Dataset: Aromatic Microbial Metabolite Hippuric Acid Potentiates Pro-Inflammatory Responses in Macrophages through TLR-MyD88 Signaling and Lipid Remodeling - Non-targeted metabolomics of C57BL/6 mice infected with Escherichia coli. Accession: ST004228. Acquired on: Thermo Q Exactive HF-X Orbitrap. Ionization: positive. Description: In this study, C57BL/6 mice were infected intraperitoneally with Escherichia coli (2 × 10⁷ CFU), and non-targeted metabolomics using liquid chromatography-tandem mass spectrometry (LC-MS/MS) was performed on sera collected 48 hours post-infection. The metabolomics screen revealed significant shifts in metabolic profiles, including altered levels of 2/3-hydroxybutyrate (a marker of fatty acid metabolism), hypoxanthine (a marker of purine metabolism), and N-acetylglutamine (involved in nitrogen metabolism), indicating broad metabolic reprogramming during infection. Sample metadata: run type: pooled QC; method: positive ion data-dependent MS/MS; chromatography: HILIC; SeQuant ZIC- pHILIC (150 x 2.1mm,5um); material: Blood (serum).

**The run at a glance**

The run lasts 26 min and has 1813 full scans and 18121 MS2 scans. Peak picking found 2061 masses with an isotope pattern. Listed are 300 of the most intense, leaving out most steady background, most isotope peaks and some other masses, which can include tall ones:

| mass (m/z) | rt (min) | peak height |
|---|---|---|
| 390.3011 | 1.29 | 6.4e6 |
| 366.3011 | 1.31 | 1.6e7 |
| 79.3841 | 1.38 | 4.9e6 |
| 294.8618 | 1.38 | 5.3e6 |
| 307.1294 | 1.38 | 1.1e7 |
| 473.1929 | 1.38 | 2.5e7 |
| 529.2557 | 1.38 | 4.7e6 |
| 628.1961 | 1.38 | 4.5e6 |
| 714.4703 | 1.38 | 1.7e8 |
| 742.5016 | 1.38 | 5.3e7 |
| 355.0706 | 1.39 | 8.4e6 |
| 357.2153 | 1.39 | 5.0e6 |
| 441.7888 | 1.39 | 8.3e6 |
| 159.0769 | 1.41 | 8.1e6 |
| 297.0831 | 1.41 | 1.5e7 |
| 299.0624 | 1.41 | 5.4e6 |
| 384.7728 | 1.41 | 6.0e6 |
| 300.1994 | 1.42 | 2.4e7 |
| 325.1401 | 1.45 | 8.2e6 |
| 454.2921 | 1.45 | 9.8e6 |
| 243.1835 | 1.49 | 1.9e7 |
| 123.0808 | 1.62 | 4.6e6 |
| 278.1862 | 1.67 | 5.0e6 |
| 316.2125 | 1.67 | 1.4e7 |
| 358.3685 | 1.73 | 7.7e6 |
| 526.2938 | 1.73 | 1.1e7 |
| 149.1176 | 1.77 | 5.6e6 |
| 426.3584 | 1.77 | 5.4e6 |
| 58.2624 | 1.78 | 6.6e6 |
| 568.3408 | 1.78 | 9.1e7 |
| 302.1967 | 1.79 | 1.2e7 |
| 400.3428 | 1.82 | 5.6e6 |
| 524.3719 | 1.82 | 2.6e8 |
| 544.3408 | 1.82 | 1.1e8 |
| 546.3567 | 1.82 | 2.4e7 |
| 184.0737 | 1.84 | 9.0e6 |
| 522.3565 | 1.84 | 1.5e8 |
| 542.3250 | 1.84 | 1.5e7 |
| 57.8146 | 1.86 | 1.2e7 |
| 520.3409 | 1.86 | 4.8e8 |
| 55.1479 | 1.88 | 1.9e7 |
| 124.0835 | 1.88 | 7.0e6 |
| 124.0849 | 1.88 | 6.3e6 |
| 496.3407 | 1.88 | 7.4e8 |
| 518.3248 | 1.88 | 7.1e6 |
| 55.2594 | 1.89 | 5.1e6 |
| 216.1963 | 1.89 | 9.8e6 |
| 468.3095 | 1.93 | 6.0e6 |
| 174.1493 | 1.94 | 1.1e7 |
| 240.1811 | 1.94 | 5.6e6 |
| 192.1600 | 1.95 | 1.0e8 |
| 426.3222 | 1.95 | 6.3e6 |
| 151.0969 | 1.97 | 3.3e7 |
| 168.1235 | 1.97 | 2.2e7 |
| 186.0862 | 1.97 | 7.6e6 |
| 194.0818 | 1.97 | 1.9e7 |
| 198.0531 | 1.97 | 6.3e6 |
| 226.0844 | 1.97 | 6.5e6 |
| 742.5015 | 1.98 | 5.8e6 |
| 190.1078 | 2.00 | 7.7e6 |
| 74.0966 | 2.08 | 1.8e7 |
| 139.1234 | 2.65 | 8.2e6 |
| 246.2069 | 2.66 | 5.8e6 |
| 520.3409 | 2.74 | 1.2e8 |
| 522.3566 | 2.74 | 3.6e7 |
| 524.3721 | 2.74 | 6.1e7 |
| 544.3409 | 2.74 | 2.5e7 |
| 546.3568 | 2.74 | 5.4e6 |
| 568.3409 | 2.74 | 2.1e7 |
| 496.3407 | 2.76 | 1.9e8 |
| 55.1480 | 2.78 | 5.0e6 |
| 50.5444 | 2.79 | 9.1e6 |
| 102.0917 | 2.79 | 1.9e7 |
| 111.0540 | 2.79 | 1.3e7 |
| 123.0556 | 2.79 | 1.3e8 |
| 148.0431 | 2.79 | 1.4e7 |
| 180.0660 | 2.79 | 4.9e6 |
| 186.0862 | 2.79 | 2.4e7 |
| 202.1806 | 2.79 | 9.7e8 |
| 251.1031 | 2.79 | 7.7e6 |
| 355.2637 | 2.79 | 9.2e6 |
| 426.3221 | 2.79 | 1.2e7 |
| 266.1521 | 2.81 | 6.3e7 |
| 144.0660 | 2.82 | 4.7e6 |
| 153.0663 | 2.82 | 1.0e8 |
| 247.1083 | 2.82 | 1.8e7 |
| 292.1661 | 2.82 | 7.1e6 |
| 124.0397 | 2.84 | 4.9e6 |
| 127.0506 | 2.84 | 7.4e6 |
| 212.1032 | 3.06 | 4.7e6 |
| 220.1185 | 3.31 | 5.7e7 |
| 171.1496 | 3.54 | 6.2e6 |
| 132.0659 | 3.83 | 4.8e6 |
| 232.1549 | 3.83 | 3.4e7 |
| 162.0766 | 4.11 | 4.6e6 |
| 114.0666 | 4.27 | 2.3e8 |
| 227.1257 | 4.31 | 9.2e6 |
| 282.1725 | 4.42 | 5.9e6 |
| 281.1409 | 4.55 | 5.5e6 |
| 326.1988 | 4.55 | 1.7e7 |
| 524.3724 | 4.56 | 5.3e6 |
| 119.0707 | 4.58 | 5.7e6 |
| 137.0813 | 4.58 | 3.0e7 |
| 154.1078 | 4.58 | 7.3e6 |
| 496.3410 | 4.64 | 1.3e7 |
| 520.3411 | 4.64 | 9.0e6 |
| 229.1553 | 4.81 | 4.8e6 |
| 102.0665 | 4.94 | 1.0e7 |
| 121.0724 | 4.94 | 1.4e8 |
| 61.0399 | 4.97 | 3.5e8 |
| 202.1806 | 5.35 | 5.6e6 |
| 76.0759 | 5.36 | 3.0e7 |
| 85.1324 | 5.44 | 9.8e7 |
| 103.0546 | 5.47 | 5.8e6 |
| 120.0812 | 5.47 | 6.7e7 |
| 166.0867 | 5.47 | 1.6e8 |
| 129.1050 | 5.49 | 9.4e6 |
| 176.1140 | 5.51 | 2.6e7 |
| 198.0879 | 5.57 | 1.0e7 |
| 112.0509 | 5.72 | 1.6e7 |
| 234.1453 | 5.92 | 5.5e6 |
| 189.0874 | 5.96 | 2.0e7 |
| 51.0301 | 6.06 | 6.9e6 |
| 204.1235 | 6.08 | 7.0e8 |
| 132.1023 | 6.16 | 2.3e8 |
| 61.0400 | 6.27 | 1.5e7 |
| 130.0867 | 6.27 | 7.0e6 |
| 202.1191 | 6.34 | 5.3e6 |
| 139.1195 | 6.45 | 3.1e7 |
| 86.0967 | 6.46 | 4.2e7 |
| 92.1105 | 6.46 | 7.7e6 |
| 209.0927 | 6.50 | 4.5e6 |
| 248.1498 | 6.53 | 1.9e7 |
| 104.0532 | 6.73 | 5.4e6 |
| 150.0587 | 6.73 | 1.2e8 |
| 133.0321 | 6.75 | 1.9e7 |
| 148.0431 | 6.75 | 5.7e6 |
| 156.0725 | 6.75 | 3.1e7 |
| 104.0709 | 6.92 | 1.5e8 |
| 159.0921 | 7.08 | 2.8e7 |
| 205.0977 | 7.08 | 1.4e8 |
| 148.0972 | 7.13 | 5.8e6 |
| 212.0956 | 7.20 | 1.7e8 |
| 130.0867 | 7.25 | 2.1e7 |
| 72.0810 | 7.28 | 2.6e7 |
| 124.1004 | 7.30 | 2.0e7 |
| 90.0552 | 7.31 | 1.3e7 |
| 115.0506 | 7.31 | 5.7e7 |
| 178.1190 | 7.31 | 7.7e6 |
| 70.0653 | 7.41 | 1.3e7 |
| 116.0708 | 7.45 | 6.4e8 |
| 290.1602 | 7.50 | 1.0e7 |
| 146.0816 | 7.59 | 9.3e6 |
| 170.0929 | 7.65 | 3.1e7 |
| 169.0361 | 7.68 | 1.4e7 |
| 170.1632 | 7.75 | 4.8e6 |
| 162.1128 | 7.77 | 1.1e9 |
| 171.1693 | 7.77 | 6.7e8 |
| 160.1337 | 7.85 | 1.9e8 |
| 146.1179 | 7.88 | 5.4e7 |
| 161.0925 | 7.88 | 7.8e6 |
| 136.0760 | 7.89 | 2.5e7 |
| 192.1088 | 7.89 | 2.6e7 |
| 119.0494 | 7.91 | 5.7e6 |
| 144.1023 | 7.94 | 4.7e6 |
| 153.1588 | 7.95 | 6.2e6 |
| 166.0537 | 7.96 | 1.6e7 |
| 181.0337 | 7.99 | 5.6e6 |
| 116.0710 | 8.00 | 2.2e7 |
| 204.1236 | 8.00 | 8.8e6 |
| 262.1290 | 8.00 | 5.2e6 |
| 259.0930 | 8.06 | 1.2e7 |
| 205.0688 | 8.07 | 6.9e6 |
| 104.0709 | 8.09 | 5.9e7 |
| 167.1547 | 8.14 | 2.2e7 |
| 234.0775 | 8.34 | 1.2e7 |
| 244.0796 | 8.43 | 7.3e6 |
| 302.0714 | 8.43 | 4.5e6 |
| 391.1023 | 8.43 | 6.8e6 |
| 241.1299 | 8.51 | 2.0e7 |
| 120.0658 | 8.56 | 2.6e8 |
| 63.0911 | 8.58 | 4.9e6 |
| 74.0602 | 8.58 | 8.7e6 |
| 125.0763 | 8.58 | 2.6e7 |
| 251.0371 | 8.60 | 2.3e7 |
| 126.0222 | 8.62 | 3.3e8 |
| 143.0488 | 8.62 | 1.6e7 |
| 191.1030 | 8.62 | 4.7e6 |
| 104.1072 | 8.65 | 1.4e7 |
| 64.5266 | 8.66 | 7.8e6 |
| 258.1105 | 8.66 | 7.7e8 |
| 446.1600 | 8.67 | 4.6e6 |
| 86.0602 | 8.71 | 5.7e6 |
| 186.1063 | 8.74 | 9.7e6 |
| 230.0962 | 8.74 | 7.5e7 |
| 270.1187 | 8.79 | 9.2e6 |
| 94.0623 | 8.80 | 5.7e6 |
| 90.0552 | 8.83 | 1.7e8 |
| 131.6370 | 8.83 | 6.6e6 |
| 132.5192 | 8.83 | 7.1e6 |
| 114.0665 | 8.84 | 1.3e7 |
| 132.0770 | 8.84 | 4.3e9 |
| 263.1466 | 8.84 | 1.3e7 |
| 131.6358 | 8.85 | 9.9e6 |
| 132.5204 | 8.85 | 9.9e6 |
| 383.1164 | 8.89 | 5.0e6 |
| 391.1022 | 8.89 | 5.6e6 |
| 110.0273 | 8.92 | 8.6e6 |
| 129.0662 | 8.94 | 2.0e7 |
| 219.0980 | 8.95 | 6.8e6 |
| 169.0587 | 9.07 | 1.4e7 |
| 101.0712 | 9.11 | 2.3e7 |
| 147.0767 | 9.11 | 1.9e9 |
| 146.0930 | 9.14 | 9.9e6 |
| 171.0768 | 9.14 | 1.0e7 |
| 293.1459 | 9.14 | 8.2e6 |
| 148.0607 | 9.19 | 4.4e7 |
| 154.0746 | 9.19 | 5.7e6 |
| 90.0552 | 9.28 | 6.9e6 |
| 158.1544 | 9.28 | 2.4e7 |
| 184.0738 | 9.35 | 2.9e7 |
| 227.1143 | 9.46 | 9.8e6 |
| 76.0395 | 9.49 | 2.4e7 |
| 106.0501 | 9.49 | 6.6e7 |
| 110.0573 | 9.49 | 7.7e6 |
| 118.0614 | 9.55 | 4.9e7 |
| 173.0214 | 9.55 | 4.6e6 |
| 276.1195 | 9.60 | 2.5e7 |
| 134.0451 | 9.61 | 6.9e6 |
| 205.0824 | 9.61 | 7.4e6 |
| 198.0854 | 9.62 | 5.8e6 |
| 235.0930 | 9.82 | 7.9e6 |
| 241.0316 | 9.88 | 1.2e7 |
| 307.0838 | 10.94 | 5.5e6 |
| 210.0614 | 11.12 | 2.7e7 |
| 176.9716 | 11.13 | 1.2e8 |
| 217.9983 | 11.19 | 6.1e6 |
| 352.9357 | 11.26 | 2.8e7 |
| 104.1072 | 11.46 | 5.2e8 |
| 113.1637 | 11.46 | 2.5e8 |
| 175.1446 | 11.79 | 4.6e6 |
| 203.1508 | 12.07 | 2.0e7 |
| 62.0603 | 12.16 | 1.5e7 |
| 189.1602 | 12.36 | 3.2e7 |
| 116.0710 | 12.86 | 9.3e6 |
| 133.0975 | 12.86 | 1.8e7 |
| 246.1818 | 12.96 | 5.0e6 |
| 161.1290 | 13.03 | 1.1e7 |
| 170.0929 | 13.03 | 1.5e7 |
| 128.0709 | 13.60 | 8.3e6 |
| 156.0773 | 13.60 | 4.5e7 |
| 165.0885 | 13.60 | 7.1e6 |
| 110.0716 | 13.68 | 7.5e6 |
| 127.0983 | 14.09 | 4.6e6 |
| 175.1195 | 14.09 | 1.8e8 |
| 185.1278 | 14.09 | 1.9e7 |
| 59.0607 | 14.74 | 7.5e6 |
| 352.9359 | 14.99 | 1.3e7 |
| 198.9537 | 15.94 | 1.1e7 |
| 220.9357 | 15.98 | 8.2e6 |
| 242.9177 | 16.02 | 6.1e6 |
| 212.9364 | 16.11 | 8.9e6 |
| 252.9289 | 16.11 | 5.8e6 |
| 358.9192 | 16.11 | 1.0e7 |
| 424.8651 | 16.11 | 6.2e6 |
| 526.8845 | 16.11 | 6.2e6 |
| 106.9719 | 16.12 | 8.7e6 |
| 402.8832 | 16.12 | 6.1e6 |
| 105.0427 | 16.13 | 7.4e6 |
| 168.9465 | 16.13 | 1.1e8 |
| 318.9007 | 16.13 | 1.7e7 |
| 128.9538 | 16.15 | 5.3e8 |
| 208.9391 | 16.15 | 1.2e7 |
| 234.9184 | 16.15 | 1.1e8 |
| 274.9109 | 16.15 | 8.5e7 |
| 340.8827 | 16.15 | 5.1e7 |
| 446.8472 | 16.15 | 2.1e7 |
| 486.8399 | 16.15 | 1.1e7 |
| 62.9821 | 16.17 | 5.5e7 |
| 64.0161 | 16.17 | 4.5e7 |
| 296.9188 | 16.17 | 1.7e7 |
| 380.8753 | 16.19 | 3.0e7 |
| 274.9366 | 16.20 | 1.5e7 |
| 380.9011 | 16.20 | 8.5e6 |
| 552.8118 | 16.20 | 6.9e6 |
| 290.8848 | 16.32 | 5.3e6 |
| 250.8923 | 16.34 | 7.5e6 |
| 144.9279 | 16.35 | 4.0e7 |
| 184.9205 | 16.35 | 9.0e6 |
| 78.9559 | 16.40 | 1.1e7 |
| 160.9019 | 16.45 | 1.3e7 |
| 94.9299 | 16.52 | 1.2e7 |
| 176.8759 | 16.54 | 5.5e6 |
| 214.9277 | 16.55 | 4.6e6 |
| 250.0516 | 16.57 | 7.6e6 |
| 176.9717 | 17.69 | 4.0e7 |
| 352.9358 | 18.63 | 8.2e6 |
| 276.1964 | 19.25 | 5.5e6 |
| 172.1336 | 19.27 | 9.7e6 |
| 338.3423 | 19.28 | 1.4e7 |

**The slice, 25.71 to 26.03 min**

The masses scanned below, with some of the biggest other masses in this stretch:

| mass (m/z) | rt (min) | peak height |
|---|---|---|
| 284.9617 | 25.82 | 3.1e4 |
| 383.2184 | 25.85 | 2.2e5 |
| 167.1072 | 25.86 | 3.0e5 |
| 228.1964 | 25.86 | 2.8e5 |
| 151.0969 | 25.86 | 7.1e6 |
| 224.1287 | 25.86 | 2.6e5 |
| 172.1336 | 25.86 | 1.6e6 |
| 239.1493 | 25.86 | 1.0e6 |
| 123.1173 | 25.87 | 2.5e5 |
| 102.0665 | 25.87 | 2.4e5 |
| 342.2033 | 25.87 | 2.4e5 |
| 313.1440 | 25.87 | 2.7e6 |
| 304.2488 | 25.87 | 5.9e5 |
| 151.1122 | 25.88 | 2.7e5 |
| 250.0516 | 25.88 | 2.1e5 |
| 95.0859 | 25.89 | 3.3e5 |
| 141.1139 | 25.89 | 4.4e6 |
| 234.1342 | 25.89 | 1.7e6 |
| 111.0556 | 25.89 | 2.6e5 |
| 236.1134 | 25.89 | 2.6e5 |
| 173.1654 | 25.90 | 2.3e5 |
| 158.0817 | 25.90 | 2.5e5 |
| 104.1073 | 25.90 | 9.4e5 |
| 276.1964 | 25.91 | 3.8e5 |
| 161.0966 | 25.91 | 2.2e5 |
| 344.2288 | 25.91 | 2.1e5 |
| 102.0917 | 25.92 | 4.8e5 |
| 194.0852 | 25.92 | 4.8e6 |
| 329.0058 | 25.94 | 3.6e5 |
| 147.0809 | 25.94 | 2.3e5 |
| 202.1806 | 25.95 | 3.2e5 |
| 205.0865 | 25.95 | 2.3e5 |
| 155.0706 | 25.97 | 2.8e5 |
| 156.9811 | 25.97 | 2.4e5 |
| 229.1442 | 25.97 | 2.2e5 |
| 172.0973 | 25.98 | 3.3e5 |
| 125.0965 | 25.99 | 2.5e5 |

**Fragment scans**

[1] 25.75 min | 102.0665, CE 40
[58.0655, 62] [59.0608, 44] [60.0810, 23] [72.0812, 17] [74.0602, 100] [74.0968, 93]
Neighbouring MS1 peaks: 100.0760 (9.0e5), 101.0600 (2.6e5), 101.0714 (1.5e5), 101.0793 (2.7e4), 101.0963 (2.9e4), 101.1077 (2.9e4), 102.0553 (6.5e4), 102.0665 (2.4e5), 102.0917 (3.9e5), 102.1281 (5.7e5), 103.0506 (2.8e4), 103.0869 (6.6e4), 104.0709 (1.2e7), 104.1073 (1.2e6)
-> Ion C3H8N3O+, likely [M+H]+ of C3H7N3O; structure open. The spectrum may be mixed.

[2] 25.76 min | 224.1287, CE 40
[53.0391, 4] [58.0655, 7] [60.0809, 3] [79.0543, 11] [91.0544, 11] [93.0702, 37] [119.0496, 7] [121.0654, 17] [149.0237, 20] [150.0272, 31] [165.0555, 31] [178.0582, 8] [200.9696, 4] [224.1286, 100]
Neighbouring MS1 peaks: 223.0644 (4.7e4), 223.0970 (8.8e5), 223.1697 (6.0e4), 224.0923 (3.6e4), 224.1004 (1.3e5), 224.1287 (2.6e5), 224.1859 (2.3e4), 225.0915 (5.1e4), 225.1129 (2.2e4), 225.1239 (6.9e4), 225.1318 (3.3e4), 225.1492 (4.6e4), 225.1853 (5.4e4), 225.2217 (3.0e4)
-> Composition C12H18NO3+; not identified further.
Ranked candidates for C12H18NO3 [M]+:
  tyrosine betaine, C[N+](C)(C)C(Cc1ccc(O)cc1)C(=O)O (10%)
  C[N+](C)(C)CC(OC(=O)O)c1ccccc1 (in silico) (5%)
  not listed (85%)
Peak assignments:
  m/z 224.1286 C12H18NO3+ (precursor)
  m/z 165.0555 C9H9O3+ (loss of C3H9N)
  m/z 121.0654 C8H9O+
  m/z 119.0496 C8H7O+
  m/z 93.0702 C7H9+
  m/z 91.0544 C7H7+
  m/z 79.0543 C6H7+
  m/z 60.0809 C3H10N+
  m/z 58.0655 C3H8N+
  m/z 53.0391 C4H5+

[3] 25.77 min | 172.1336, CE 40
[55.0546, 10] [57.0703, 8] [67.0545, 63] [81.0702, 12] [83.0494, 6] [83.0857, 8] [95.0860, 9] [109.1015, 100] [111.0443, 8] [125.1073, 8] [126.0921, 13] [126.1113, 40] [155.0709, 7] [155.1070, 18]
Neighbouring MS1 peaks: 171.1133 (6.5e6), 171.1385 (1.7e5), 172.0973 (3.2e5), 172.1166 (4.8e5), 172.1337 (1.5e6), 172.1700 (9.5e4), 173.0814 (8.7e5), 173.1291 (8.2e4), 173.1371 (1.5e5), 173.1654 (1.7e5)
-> Composition C9H18NO2+; not identified further.
Peak assignments:
  m/z 155.1070 C9H15O2+ (loss of NH3)
  m/z 109.1015 C8H13+ (loss of CH5NO2)
  m/z 95.0860 C7H11+ (loss of C2H7NO2)
  m/z 83.0857 C6H11+ (loss of C3H7NO2)
  m/z 83.0494 C5H7O+ (loss of C4H11NO)
  m/z 81.0702 C6H9+ (loss of C3H9NO2)
  m/z 67.0545 C5H7+
  m/z 57.0703 C4H9+
  m/z 55.0546 C4H7+

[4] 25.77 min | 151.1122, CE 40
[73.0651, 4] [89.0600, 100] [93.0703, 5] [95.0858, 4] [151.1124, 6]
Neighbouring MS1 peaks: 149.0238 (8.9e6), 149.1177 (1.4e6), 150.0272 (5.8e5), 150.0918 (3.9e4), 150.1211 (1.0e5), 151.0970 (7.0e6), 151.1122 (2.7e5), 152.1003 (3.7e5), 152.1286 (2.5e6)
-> Composition C10H15O+; not identified further. Some main peaks are unassigned, so the spectrum may be mixed. The spectrum may be mixed.

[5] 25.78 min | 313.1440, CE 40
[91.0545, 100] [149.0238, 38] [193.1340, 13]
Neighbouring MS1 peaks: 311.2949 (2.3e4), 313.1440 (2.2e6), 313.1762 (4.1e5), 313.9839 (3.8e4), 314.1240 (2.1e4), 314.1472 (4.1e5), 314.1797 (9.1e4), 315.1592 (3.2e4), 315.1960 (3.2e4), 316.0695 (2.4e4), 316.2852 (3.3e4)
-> Ion formula probably C19H21O4+. Another ion of the same compound would help confirm this.
Peak assignments:
  m/z 149.0238 C8H5O3+
  m/z 91.0545 C7H7+

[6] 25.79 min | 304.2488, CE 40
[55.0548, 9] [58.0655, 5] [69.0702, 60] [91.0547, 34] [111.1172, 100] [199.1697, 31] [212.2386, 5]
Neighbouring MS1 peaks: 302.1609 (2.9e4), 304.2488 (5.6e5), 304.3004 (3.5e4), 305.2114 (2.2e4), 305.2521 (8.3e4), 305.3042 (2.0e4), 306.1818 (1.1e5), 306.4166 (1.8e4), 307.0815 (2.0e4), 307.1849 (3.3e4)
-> Composition C16H34NO4+; not identified further.
Peak assignments:
  m/z 212.2386 C14H30N+ (loss of C2H4O4)
  m/z 199.1697 C12H23O2+
  m/z 111.1172 C8H15+
  m/z 91.0547 C7H7+
  m/z 69.0702 C5H9+
  m/z 55.0548 C4H7+

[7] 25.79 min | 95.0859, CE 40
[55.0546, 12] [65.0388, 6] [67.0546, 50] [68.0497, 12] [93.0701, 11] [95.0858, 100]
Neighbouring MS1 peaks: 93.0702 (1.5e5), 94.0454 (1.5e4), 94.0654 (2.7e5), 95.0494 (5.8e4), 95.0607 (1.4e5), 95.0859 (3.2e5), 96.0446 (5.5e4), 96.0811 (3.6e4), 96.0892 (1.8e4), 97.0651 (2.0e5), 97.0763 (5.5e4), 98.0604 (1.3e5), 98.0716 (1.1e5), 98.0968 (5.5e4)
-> Composition C7H11+; not identified further.
Peak assignments:
  m/z 95.0858 C7H11+ (precursor)
  m/z 67.0546 C5H7+ (loss of C2H4)
  m/z 65.0388 C5H5+ (loss of C2H6)
  m/z 55.0546 C4H7+ (loss of C3H4)

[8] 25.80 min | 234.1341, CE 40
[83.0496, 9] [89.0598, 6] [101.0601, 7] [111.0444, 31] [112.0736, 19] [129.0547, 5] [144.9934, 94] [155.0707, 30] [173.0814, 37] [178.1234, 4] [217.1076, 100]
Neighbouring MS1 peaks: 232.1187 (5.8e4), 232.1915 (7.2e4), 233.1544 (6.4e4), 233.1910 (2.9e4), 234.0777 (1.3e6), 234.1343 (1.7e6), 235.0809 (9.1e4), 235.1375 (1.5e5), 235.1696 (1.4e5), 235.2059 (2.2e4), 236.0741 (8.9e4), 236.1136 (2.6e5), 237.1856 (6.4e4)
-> Likely Lactone G (AA-DEG), O=C1CCCCC(=O)OCCOCCO1 or a close isomer (C10H16O5, [M+NH4]+).
Ranked candidates for C10H16O5 [M+NH4]+:
  Lactone G (AA-DEG), O=C1CCCCC(=O)OCCOCCO1 (39%)
  9,10-dimethyl-1,4,7-trioxacycloundecane-8,11-dione, CC1C(=O)OCCOCCOC(=O)C1C (3%)
  not listed (58%)
Peak assignments:
  m/z 217.1076 C10H17O5+ (loss of NH3)
  m/z 173.0814 C8H13O4+ (loss of C2H7NO)
  m/z 155.0707 C8H11O3+
  m/z 129.0547 C6H9O3+
  m/z 111.0444 C6H7O2+
  m/z 101.0601 C5H9O2+
  m/z 89.0598 C4H9O2+
  m/z 83.0496 C5H7O+

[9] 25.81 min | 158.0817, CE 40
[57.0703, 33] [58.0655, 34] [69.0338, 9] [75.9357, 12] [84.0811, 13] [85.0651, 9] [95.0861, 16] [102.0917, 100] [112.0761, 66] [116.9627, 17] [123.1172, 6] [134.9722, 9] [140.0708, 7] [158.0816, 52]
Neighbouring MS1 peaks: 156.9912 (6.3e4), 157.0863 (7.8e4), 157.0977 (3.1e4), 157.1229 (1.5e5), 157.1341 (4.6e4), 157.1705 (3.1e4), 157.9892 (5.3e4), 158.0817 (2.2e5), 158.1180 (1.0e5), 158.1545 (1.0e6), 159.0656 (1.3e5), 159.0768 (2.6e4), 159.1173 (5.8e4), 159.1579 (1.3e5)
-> Ion C7H12NO3+, likely [M+H]+ of C7H11NO3; structure open. The spectrum may be mixed.
Peak assignments:
  m/z 158.0816 C7H12NO3+ (precursor)
  m/z 140.0708 C7H10NO2+ (loss of H2O)
  m/z 112.0761 C6H10NO+ (loss of CH2O2)
  m/z 102.0917 C5H12NO+ (loss of C2O2)
  m/z 85.0651 C5H9O+ (loss of C2H3NO2)
  m/z 84.0811 C5H10N+ (loss of C2H2O3)
  m/z 69.0338 C4H5O+ (loss of C3H7NO2)
  m/z 58.0655 C3H8N+
  m/z 57.0703 C4H9+

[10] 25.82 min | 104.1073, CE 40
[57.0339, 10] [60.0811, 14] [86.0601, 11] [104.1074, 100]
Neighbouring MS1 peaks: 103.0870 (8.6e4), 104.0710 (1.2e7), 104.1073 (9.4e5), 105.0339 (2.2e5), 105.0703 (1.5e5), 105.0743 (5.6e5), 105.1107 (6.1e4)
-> Composition C5H14NO+; not identified further.
Peak assignments:
  m/z 104.1074 C5H14NO+ (precursor)
  m/z 60.0811 C3H10N+ (loss of C2H4O)
  m/z 57.0339 C3H5O+

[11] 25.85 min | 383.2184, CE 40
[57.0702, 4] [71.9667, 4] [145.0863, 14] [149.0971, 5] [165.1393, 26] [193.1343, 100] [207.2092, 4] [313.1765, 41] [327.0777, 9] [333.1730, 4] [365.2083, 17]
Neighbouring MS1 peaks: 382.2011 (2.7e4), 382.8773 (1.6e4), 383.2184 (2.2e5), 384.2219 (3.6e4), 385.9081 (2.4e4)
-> Formula only (level 4): C19H30N2O6, [M+H]+.
Peak assignments:
  m/z 365.2083 C19H29N2O5+ (loss of H2O)
  m/z 313.1765 C15H25N2O5+ (loss of C4H6O)
  m/z 193.1343 C11H17N2O+
  m/z 165.1393 C10H17N2+
  m/z 149.0971 C10H13O+
  m/z 145.0863 C7H13O3+
  m/z 57.0702 C4H9+

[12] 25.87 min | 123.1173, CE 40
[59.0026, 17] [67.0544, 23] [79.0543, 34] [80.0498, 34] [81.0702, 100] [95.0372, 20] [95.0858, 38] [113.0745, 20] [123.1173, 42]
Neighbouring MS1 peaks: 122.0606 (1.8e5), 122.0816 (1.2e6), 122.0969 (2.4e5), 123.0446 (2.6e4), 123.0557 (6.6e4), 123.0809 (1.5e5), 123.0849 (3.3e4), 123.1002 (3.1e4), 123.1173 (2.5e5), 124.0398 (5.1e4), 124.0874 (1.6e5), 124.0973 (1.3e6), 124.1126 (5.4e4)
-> Composition C9H15+; not identified further.
Peak assignments:
  m/z 123.1173 C9H15+ (precursor)
  m/z 95.0858 C7H11+ (loss of C2H4)
  m/z 81.0702 C6H9+ (loss of C3H6)
  m/z 79.0543 C6H7+ (loss of C3H8)
  m/z 67.0544 C5H7+ (loss of C4H8)

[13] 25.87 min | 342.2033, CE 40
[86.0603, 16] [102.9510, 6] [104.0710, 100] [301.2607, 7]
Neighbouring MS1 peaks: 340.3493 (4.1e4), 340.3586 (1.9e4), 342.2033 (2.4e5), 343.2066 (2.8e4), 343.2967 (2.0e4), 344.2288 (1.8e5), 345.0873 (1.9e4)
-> Ion formula probably C16H28N3O5+.
Peak assignments:
  m/z 104.0710 C4H10NO2+
  m/z 86.0603 C4H8NO+

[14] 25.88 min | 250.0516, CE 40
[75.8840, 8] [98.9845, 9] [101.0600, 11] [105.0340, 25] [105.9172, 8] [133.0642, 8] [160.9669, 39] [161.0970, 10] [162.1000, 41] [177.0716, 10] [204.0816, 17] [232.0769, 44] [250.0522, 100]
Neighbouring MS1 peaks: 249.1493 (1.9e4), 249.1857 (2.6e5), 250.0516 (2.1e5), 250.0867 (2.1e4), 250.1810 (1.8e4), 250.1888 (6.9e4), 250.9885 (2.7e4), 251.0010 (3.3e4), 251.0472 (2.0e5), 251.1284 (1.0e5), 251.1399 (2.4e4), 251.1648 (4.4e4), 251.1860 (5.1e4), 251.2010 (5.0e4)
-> Ion formula probably C7H17KNO4S+. Another ion of the same compound would help confirm this.

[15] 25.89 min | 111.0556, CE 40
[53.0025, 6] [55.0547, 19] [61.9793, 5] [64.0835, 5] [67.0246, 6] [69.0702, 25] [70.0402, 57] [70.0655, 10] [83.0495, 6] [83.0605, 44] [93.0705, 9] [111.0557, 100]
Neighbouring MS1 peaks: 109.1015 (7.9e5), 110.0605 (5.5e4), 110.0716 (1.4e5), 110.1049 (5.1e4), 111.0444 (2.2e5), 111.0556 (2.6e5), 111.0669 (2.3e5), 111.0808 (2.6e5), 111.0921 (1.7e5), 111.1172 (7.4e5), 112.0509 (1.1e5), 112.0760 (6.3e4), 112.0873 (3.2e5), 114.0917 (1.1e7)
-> Ion C5H7N2O+, likely [M+H]+ of C5H6N2O; structure open. The spectrum may be mixed.

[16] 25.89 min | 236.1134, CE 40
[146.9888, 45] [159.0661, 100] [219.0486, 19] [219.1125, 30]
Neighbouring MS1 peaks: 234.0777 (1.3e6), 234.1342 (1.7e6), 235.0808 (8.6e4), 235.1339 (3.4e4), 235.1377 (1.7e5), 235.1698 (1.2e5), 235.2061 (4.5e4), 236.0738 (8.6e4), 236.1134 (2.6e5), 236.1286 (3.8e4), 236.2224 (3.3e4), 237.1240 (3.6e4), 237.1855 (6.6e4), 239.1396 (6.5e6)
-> Tentatively triacetin, CC(=O)OCC(COC(C)=O)OC(C)=O or a related isomer (C9H14O6, [M+NH4]+).
Ranked candidates for C9H14O6 [M+NH4]+:
  triacetin, CC(=O)OCC(COC(C)=O)OC(C)=O (41%)
  not listed (59%)
Peak assignments:
  m/z 159.0661 C7H11O4+ (loss of C2H7NO2)

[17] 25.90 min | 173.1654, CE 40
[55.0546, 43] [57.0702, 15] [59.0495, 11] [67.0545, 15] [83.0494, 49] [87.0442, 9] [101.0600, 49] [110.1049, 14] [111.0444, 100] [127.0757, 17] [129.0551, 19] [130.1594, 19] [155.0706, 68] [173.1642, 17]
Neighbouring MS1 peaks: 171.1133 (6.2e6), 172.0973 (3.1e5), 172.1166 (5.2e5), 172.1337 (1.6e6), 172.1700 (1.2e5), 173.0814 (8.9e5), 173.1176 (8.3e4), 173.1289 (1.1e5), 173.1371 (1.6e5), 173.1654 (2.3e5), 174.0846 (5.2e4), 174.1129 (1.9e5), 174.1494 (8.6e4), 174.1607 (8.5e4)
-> Ion C9H21N2O+, likely [M+H]+ of C9H20N2O; structure open. The spectrum may be mixed.

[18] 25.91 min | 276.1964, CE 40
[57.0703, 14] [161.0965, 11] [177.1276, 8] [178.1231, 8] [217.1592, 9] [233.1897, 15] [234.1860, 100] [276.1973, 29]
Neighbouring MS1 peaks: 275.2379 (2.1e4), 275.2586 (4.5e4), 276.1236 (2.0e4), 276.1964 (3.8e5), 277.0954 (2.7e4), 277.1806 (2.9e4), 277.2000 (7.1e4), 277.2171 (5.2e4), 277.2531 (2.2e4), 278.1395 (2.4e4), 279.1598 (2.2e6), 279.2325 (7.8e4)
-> Composition C17H26NO2+; not identified further.
Ranked candidates for C17H25NO2 [M+H]+:
  CC(C)(C)c1cc(C2CC(=O)N2)cc(C(C)(C)C)c1O (in silico) (10%)
  3-(3,5-ditert-butyl-2-hydroxyphenyl)prop-2-enamide, CC(C)(C)c1cc(C=CC(N)=O)c(O)c(C(C)(C)C)c1 (3%)
  not listed (87%)
Peak assignments:
  m/z 276.1973 C17H26NO2+ (precursor)
  m/z 234.1860 C15H24NO+ (loss of C2H2O)
  m/z 233.1897 C16H25O+ (loss of HNCO)
  m/z 217.1592 C15H21O+ (loss of C2H5NO)
  m/z 178.1231 C11H16NO+ (loss of C6H10O)
  m/z 177.1276 C12H17O+ (loss of C5H9NO)
  m/z 161.0965 C11H13O+
  m/z 57.0703 C4H9+

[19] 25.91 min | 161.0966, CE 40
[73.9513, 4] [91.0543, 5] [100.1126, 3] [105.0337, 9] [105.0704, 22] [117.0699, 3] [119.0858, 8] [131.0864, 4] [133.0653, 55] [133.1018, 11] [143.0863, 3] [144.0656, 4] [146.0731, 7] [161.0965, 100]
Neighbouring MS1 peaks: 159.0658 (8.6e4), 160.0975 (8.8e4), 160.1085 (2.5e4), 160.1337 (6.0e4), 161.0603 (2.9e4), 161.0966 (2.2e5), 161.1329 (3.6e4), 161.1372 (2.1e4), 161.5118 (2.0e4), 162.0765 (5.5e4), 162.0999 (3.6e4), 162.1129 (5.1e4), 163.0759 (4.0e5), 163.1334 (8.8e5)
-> Composition C11H13O+; not identified further. Possibly formed in the source.
Peak assignments:
  m/z 161.0965 C11H13O+ (precursor)
  m/z 146.0731 C10H10O+•
  m/z 143.0863 C11H11+ (loss of H2O)
  m/z 133.1018 C10H13+ (loss of CO)
  m/z 133.0653 C9H9O+ (loss of C2H4)
  m/z 131.0864 C10H11+ (loss of CH2O)
  m/z 119.0858 C9H11+ (loss of C2H2O)
  m/z 117.0699 C9H9+ (loss of C2H4O)
  m/z 105.0704 C8H9+ (loss of C3H4O)
  m/z 105.0337 C7H5O+ (loss of C4H8)
  m/z 91.0543 C7H7+ (loss of C4H6O)

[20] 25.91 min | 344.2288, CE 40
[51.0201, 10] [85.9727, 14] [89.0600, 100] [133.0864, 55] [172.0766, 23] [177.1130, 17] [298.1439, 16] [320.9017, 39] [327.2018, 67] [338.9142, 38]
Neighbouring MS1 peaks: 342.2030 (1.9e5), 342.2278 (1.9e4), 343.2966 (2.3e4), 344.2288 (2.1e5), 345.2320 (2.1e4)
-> [M+NH4]+ of C14H30O8: heptaethylene glycol, OCCOCCOCCOCCOCCOCCOCCO, or an isomer much like it. Likely class: Organooxygen compounds.
Ranked candidates for C14H30O8 [M+NH4]+:
  heptaethylene glycol, OCCOCCOCCOCCOCCOCCOCCO (45%)
  not listed (55%)
Peak assignments:
  m/z 327.2018 C14H31O8+ (loss of NH3)
  m/z 177.1130 C8H17O4+
  m/z 133.0864 C6H13O3+
  m/z 89.0600 C4H9O2+

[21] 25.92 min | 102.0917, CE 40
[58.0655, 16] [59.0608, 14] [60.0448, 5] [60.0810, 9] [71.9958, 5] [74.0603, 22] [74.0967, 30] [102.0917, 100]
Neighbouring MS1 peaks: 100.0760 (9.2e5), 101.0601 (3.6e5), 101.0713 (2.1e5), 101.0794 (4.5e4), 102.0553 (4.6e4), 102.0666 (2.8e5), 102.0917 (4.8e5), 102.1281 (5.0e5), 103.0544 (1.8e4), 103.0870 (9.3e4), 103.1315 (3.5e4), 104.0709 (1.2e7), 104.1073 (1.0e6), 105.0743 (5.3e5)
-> Composition C5H12NO+; not identified further.
Peak assignments:
  m/z 102.0917 C5H12NO+ (precursor)
  m/z 74.0967 C4H12N+ (loss of CO)
  m/z 74.0603 C3H8NO+ (loss of C2H4)
  m/z 60.0810 C3H10N+ (loss of C2H2O)
  m/z 60.0448 C2H6NO+ (loss of C3H6)
  m/z 58.0655 C3H8N+ (loss of C2H4O)

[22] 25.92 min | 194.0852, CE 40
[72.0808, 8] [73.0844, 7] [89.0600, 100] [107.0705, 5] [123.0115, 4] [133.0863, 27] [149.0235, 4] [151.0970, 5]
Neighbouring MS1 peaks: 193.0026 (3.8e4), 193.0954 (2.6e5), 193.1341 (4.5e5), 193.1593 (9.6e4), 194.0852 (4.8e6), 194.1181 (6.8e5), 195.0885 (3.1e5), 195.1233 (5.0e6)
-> Ion formula probably C7H16NO3S+.
Peak assignments:
  m/z 133.0863 C6H13O3+ (loss of CH3NS)
  m/z 123.0115 C3H7O3S+ (loss of C4H9N)
  m/z 107.0705 C4H11O3+ (loss of C3H5NS)
  m/z 89.0600 C4H9O2+
  m/z 72.0808 C4H10N+

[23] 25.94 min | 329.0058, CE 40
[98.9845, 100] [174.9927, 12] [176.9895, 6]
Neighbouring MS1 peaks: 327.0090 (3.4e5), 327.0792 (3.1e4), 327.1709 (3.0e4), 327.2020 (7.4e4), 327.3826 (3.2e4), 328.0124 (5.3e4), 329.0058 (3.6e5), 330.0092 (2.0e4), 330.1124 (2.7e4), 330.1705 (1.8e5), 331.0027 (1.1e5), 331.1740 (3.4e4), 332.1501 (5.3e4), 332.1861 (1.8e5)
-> Ion formula probably C9H19Cl3O4P+. Likely class: Organic phosphoric acids and derivatives. The selected precursor is its M+2 isotope peak.

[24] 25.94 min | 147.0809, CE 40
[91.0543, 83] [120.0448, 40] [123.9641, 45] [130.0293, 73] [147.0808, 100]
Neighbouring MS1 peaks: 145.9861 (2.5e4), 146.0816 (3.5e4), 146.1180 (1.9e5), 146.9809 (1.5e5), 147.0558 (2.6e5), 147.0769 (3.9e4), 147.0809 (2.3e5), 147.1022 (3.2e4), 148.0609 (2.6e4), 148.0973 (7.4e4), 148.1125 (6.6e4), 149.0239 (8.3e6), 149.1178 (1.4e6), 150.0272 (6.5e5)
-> Ion C10H11O+, likely [M+H]+ of C10H10O; structure open. The spectrum may be mixed.

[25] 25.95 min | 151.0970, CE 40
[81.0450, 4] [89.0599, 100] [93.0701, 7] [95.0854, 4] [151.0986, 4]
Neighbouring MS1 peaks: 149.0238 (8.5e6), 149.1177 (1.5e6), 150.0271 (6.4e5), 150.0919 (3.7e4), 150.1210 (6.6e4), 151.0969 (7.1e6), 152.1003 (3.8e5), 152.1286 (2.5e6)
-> Tentatively Triethylene glycol, OCCOCCOCCO or a related isomer (C6H14O4, [M+H]+). Likely class: Organooxygen compounds.
Ranked candidates for C6H14O4 [M+H]+:
  Triethylene glycol, OCCOCCOCCO (45%)
  not listed (55%)
Peak assignments:
  m/z 151.0986 C6H15O4+ (precursor)
  m/z 89.0599 C4H9O2+ (loss of C2H6O2)

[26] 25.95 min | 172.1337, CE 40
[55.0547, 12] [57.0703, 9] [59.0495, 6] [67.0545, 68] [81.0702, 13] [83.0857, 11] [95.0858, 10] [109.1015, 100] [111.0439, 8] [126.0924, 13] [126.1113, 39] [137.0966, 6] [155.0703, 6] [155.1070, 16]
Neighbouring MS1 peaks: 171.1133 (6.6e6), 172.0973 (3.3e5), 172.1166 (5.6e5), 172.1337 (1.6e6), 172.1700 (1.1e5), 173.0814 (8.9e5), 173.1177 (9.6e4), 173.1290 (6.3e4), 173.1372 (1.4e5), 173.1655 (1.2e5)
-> Composition C9H18NO2+; not identified further.
Peak assignments:
  m/z 155.1070 C9H15O2+ (loss of NH3)
  m/z 137.0966 C9H13O+ (loss of H2O + NH3)
  m/z 109.1015 C8H13+ (loss of CH5NO2)
  m/z 95.0858 C7H11+ (loss of C2H7NO2)
  m/z 83.0857 C6H11+ (loss of C3H7NO2)
  m/z 81.0702 C6H9+ (loss of C3H9NO2)
  m/z 67.0545 C5H7+
  m/z 59.0495 C3H7O+
  m/z 57.0703 C4H9+
  m/z 55.0547 C4H7+

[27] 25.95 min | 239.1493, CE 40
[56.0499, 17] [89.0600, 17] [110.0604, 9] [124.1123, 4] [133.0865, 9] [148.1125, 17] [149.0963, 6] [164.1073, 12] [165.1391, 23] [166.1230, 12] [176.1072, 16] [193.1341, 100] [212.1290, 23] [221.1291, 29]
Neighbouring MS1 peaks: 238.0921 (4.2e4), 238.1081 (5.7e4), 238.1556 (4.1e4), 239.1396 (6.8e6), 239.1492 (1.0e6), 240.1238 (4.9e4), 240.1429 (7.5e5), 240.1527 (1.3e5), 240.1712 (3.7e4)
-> Small ions: 166.1230 C10H16NO+, 165.1391 C10H17N2+, 164.1073 C10H14NO+, 133.0865 C6H13O3+, 110.0604 C6H8NO+, 89.0600 C4H9O2+, 56.0499 C3H6N+. Formula: undetermined. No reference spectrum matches. The spectrum may be mixed.

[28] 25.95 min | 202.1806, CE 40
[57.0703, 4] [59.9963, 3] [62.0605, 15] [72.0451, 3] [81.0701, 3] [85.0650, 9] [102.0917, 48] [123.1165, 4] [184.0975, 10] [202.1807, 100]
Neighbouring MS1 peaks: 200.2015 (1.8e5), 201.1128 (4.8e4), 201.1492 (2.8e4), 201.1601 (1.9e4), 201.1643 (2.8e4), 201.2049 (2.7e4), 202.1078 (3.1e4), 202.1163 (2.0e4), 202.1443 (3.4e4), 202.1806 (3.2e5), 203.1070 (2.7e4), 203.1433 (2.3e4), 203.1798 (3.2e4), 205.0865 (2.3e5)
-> 4-Hydroxy-1-(2-hydroxyethyl)-2,2,6,6-tetramethylpiperidine, C11H23NO2, [M+H]+, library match (level 2). SMILES CC1(C)CC(O)CC(C)(C)N1CCO.
Peak assignments:
  m/z 202.1807 C11H24NO2+ (precursor)
  m/z 123.1165 C9H15+
  m/z 102.0917 C5H12NO+
  m/z 85.0650 C5H9O+
  m/z 81.0701 C6H9+
  m/z 62.0605 C2H8NO+

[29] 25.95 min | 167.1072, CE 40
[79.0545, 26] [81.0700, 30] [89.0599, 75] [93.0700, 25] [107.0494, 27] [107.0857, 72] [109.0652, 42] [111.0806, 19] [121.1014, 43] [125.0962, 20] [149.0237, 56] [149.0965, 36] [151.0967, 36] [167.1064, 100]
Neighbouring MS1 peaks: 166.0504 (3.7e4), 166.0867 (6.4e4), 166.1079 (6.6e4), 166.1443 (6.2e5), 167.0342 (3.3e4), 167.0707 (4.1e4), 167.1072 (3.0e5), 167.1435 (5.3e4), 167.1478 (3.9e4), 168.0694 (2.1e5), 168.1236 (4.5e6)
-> Ion C10H15O2+, likely [M+H]+ of C10H14O2; structure open.
Peak assignments:
  m/z 167.1064 C10H15O2+ (precursor)
  m/z 149.0965 C10H13O+ (loss of H2O)
  m/z 125.0962 C8H13O+ (loss of C2H2O)
  m/z 121.1014 C9H13+ (loss of CH2O2)
  m/z 111.0806 C7H11O+ (loss of C3H4O)
  m/z 109.0652 C7H9O+ (loss of C3H6O)
  m/z 107.0857 C8H11+ (loss of C2H4O2)
  m/z 107.0494 C7H7O+ (loss of C3H8O)
  m/z 93.0700 C7H9+ (loss of C3H6O2)
  m/z 81.0700 C6H9+ (loss of C4H6O2)
  m/z 79.0545 C6H7+ (loss of C4H8O2)

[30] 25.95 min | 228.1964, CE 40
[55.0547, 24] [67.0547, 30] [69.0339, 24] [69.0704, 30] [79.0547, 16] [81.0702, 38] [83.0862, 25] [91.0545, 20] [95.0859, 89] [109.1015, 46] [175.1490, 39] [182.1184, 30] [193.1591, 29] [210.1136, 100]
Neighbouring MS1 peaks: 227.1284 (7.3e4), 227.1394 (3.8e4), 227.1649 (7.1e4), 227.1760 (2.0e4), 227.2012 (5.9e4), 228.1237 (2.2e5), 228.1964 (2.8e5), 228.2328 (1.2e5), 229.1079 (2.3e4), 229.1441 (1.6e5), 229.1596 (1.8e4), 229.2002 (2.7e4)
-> Composition C13H26NO2+; not identified further. The spectrum may be mixed.
Ranked candidates for C13H25NO2 [M+H]+:
  13-aminotridec-8-enoic acid, NCCCCC=CCCCCCCC(=O)O (12%)
  not listed (88%)
Peak assignments:
  m/z 193.1591 C13H21O+ (loss of H2O + NH3)
  m/z 175.1490 C13H19+ (loss of 2 H2O + NH3)
  m/z 109.1015 C8H13+
  m/z 95.0859 C7H11+
  m/z 91.0545 C7H7+
  m/z 83.0862 C6H11+
  m/z 81.0702 C6H9+
  m/z 79.0547 C6H7+
  m/z 69.0704 C5H9+
  m/z 69.0339 C4H5O+
  m/z 67.0547 C5H7+
  m/z 55.0547 C4H7+

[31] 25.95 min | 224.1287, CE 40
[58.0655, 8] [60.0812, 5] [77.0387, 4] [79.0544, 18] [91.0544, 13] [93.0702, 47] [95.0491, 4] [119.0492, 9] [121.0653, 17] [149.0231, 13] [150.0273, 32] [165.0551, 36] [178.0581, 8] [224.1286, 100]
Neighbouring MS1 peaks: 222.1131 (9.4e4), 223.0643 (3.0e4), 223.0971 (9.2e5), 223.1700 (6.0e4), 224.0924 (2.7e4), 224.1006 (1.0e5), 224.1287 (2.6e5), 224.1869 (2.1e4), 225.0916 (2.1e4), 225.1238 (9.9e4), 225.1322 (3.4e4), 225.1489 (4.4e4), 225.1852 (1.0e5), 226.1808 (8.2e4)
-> Composition C12H18NO3+; not identified further.
Ranked candidates for C12H18NO3 [M]+:
  tyrosine betaine, C[N+](C)(C)C(Cc1ccc(O)cc1)C(=O)O (10%)
  C[N+](C)(C)CC(OC(=O)O)c1ccccc1 (in silico) (5%)
  not listed (85%)
Peak assignments:
  m/z 224.1286 C12H18NO3+ (precursor)
  m/z 165.0551 C9H9O3+ (loss of C3H9N)
  m/z 121.0653 C8H9O+
  m/z 119.0492 C8H7O+
  m/z 95.0491 C6H7O+
  m/z 93.0702 C7H9+
  m/z 91.0544 C7H7+
  m/z 79.0544 C6H7+
  m/z 77.0387 C6H5+
  m/z 60.0812 C3H10N+
  m/z 58.0655 C3H8N+

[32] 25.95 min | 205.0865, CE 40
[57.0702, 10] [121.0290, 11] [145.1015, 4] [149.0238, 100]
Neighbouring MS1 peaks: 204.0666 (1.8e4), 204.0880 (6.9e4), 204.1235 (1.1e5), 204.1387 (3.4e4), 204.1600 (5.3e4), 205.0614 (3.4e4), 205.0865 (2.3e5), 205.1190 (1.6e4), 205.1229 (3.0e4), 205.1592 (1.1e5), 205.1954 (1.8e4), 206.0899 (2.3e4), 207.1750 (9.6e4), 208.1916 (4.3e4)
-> Likely Monobutyl phthalate, CCCCOC(=O)c1ccccc1C(=O)O or a close isomer (C12H14O4, [M+H-H2O]+). Likely class: Benzene and substituted derivatives.
Ranked candidates for C12H14O4 [M+H-H2O]+:
  Monobutyl phthalate, CCCCOC(=O)c1ccccc1C(=O)O (41%)
  not listed (59%)
Peak assignments:
  m/z 149.0238 C8H5O3+ (loss of C4H8)
  m/z 121.0290 C7H5O2+ (loss of C5H8O)
  m/z 57.0702 C4H9+

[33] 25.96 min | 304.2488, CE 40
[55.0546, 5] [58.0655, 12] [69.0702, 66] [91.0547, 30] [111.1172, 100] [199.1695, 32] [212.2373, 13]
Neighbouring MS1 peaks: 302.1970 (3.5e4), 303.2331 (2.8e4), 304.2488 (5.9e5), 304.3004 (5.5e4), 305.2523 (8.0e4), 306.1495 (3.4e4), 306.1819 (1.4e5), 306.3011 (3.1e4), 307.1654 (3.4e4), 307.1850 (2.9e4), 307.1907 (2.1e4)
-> Composition C16H34NO4+; not identified further. Likely class: Carboxylic acids and derivatives.
Peak assignments:
  m/z 212.2373 C14H30N+ (loss of C2H4O4)
  m/z 199.1695 C12H23O2+
  m/z 111.1172 C8H15+
  m/z 91.0547 C7H7+
  m/z 69.0702 C5H9+
  m/z 55.0546 C4H7+

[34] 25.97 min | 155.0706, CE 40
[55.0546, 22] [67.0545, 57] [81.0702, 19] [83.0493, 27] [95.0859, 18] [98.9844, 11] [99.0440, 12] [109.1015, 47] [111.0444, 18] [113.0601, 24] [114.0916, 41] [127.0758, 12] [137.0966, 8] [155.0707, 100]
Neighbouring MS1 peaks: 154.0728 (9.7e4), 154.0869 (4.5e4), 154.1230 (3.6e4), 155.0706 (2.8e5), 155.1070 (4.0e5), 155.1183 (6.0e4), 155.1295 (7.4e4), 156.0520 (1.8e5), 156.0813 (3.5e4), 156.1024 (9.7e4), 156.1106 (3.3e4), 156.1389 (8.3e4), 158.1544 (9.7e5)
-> Composition C8H11O3+; not identified further. Possibly formed in the source.
Peak assignments:
  m/z 155.0707 C8H11O3+ (precursor)
  m/z 127.0758 C7H11O2+ (loss of CO)
  m/z 113.0601 C6H9O2+ (loss of C2H2O)
  m/z 111.0444 C6H7O2+ (loss of C2H4O)
  m/z 99.0440 C5H7O2+ (loss of C3H4O)
  m/z 83.0493 C5H7O+ (loss of C3H4O2)
  m/z 81.0702 C6H9+ (loss of C2H2O3)
  m/z 67.0545 C5H7+ (loss of C3H4O3)
  m/z 55.0546 C4H7+

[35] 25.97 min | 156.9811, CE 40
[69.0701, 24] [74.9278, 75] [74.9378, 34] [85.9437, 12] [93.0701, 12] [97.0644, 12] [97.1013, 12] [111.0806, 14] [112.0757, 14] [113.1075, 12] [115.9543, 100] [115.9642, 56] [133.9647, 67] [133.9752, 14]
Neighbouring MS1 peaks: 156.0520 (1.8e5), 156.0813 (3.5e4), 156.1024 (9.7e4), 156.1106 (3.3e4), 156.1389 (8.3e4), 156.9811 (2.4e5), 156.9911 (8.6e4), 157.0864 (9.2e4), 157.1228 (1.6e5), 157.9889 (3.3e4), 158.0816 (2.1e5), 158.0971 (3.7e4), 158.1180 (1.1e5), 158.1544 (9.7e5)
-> Formula: undetermined. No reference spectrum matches. The spectrum may be mixed.

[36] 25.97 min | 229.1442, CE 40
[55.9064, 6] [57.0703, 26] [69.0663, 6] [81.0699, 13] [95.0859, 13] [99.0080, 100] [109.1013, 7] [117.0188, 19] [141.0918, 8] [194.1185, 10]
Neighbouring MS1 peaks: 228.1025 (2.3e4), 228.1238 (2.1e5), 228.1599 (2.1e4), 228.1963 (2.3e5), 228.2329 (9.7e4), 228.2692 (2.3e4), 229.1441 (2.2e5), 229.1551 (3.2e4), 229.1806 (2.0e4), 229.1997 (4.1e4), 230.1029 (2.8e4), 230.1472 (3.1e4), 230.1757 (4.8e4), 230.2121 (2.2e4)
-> Ion C12H21O4+, likely [M+H]+ of C12H20O4; structure open. Likely class: Fatty Acyls.
Ranked candidates for C12H20O4 [M+H]+:
  bis(2-methylpropyl) (E)-but-2-enedioate, CC(C)COC(=O)C=CC(=O)OCC(C)C (19%)
  Dibutyl maleate, CCCCOC(=O)C=CC(=O)OCCCC (10%)
  bis(2-methylpropyl) 2-methylidenepropanedioate, C=C(C(=O)OCC(C)C)C(=O)OCC(C)C (4%)
  not listed (67%)
Peak assignments:
  m/z 141.0918 C8H13O2+ (loss of C4H8O2)
  m/z 117.0188 C4H5O4+
  m/z 109.1013 C8H13+
  m/z 99.0080 C4H3O3+
  m/z 95.0859 C7H11+
  m/z 81.0699 C6H9+
  m/z 57.0703 C4H9+

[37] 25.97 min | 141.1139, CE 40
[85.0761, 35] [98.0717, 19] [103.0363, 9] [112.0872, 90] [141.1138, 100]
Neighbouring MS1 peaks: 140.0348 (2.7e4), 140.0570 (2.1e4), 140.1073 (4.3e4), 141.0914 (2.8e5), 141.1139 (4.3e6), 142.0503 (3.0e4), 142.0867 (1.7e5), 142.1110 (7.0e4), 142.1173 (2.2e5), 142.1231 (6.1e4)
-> Likely Methenamine, C1N2CN3CN1CN(C2)C3 or a close isomer (C6H12N4, [M+H]+).
Ranked candidates for C6H12N4 [M+H]+:
  Methenamine, C1N2CN3CN1CN(C2)C3 (40%)
  1,2,3,4,5,6,7,8-octahydropyrazino[2,3-b]pyrazine, C1CNC2=C(N1)NCCN2 (4%)
  not listed (56%)
Peak assignments:
  m/z 141.1138 C6H13N4+ (precursor)
  m/z 112.0872 C5H10N3+ (loss of CH3N)
  m/z 98.0717 C4H8N3+ (loss of C2H5N)
  m/z 85.0761 C4H9N2+ (loss of C2H4N2)

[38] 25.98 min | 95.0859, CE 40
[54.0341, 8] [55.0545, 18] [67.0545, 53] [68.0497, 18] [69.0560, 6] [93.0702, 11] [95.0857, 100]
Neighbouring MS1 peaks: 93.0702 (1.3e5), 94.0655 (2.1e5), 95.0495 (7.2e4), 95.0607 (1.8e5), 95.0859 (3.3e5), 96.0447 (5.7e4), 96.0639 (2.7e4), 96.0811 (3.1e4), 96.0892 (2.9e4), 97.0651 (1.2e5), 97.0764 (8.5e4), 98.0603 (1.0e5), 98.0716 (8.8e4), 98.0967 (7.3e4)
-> Composition C7H11+; not identified further.
Peak assignments:
  m/z 95.0857 C7H11+ (precursor)
  m/z 67.0545 C5H7+ (loss of C2H4)
  m/z 55.0545 C4H7+ (loss of C3H4)

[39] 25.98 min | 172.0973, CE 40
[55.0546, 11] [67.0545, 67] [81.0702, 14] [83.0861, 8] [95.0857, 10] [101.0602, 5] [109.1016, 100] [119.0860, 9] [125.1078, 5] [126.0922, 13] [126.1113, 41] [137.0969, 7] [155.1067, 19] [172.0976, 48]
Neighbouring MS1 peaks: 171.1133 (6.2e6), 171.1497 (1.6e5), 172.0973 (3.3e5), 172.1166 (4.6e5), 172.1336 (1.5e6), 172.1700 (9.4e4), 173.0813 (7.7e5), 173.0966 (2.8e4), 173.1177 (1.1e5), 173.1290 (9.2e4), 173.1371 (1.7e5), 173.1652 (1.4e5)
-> Composition C8H14NO3+; not identified further. The spectrum may be mixed.

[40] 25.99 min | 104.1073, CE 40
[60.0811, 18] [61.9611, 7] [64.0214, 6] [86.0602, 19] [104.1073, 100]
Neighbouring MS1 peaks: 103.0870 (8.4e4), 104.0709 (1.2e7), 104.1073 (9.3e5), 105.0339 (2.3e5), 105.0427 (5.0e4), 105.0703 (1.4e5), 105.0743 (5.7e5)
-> Ion formula probably C5H14NO+. The spectrum may be mixed.

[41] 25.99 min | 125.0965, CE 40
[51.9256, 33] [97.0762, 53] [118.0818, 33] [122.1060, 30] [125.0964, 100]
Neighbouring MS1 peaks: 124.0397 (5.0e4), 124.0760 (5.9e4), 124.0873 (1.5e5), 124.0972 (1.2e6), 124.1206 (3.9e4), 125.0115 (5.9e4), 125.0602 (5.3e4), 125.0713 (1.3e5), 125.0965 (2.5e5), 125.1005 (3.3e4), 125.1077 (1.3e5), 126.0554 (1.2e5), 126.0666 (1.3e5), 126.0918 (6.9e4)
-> Ion formula probably C8H13O+. The spectrum may be mixed.

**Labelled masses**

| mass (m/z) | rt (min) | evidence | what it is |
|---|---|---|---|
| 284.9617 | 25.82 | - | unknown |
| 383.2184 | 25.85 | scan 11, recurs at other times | probably C19H30N2O6 [M+H]+ (perhaps background, or a peak's tail) |
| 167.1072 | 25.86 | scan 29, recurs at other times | probably C10H14O2 [M+H]+ (perhaps background, or a peak's tail) |
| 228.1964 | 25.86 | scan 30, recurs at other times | C13H26NO2+ (the spectrum may be mixed) (perhaps background, or a peak's tail) |
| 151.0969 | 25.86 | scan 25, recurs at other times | tentatively Triethylene glycol or an isomer, C6H14O4 [M+H]+, usually a lab contaminant (perhaps background, or a peak's tail) |
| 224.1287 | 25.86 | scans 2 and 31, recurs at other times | C12H18NO3+ (perhaps background, or a peak's tail) |
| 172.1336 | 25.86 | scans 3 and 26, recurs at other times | C9H18NO2+ (perhaps background, or a peak's tail) |
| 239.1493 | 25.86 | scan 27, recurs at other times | unknown (perhaps background, or a peak's tail) |
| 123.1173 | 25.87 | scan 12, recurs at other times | C9H15+ (perhaps background, or a peak's tail) |
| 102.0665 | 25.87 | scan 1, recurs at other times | probably C3H7N3O [M+H]+ (the spectrum may be mixed) (perhaps background, or a peak's tail) |
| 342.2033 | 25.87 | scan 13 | tentatively C16H28N3O5+ |
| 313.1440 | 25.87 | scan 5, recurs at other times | tentatively C19H21O4+ (perhaps background, or a peak's tail) |
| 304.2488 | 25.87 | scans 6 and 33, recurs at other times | C16H34NO4+ (perhaps background, or a peak's tail) |
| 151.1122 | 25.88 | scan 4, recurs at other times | probably C10H15O+ (the spectrum may be mixed) (perhaps background, or a peak's tail) |
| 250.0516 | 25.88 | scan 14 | tentatively C7H17KNO4S+ |
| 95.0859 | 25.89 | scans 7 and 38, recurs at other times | C7H11+ (perhaps background, or a peak's tail) |
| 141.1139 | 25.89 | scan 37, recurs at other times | likely Methenamine or an isomer, C6H12N4 [M+H]+, usually a lab contaminant (perhaps background, or a peak's tail) |
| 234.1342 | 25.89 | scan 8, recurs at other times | likely Lactone G (AA-DEG) or an isomer, C10H16O5 [M+NH4]+, usually a lab contaminant (perhaps background, or a peak's tail) |
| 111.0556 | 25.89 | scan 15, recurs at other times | probably C5H6N2O [M+H]+ (the spectrum may be mixed) (perhaps background, or a peak's tail) |
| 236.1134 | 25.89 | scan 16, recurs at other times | tentatively triacetin or an isomer, C9H14O6 [M+NH4]+ (perhaps background, or a peak's tail) |
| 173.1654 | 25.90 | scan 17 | probably C9H20N2O [M+H]+ (the spectrum may be mixed) |
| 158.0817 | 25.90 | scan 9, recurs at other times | probably C7H11NO3 [M+H]+ (the spectrum may be mixed) (perhaps background, or a peak's tail) |
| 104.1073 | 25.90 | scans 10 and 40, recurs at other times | C5H14NO+ (perhaps background, or a peak's tail) |
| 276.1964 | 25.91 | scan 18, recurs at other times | C17H26NO2+ (perhaps background, or a peak's tail) |
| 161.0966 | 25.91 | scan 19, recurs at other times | C11H13O+ (perhaps background, or a peak's tail) |
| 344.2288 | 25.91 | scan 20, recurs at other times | heptaethylene glycol or an isomer, C14H30O8 [M+NH4]+, usually a lab contaminant (perhaps background, or a peak's tail) |
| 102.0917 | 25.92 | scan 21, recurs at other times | C5H12NO+ (perhaps background, or a peak's tail) |
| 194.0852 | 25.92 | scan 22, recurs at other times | tentatively C7H16NO3S+ (perhaps background, or a peak's tail) |
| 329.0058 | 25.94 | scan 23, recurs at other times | perhaps an isotope peak of C9H19Cl3O4P+ (perhaps background, or a peak's tail) |
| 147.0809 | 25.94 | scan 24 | probably C10H10O [M+H]+ (the spectrum may be mixed) |
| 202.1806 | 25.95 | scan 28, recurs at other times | putatively 4-Hydroxy-1-(2-hydroxyethyl)-2,2,6,6-tetramethylpiperidine, C11H23NO2 [M+H]+, usually a lab contaminant (perhaps background, or a peak's tail) |
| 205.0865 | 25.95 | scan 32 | likely Monobutyl phthalate or an isomer, C12H14O4 [M+H-H2O]+, usually a lab contaminant |
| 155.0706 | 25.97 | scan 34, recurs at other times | C8H11O3+ (perhaps background, or a peak's tail) |
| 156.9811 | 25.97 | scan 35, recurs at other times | unknown (perhaps background, or a peak's tail) |
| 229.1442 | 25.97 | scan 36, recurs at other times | probably C12H20O4 [M+H]+ (perhaps background, or a peak's tail) |
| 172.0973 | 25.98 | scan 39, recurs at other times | probably C8H14NO3+ (the spectrum may be mixed) (perhaps background, or a peak's tail) |
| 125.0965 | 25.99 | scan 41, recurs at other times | tentatively C8H13O+ (the spectrum may be mixed) (perhaps background, or a peak's tail) |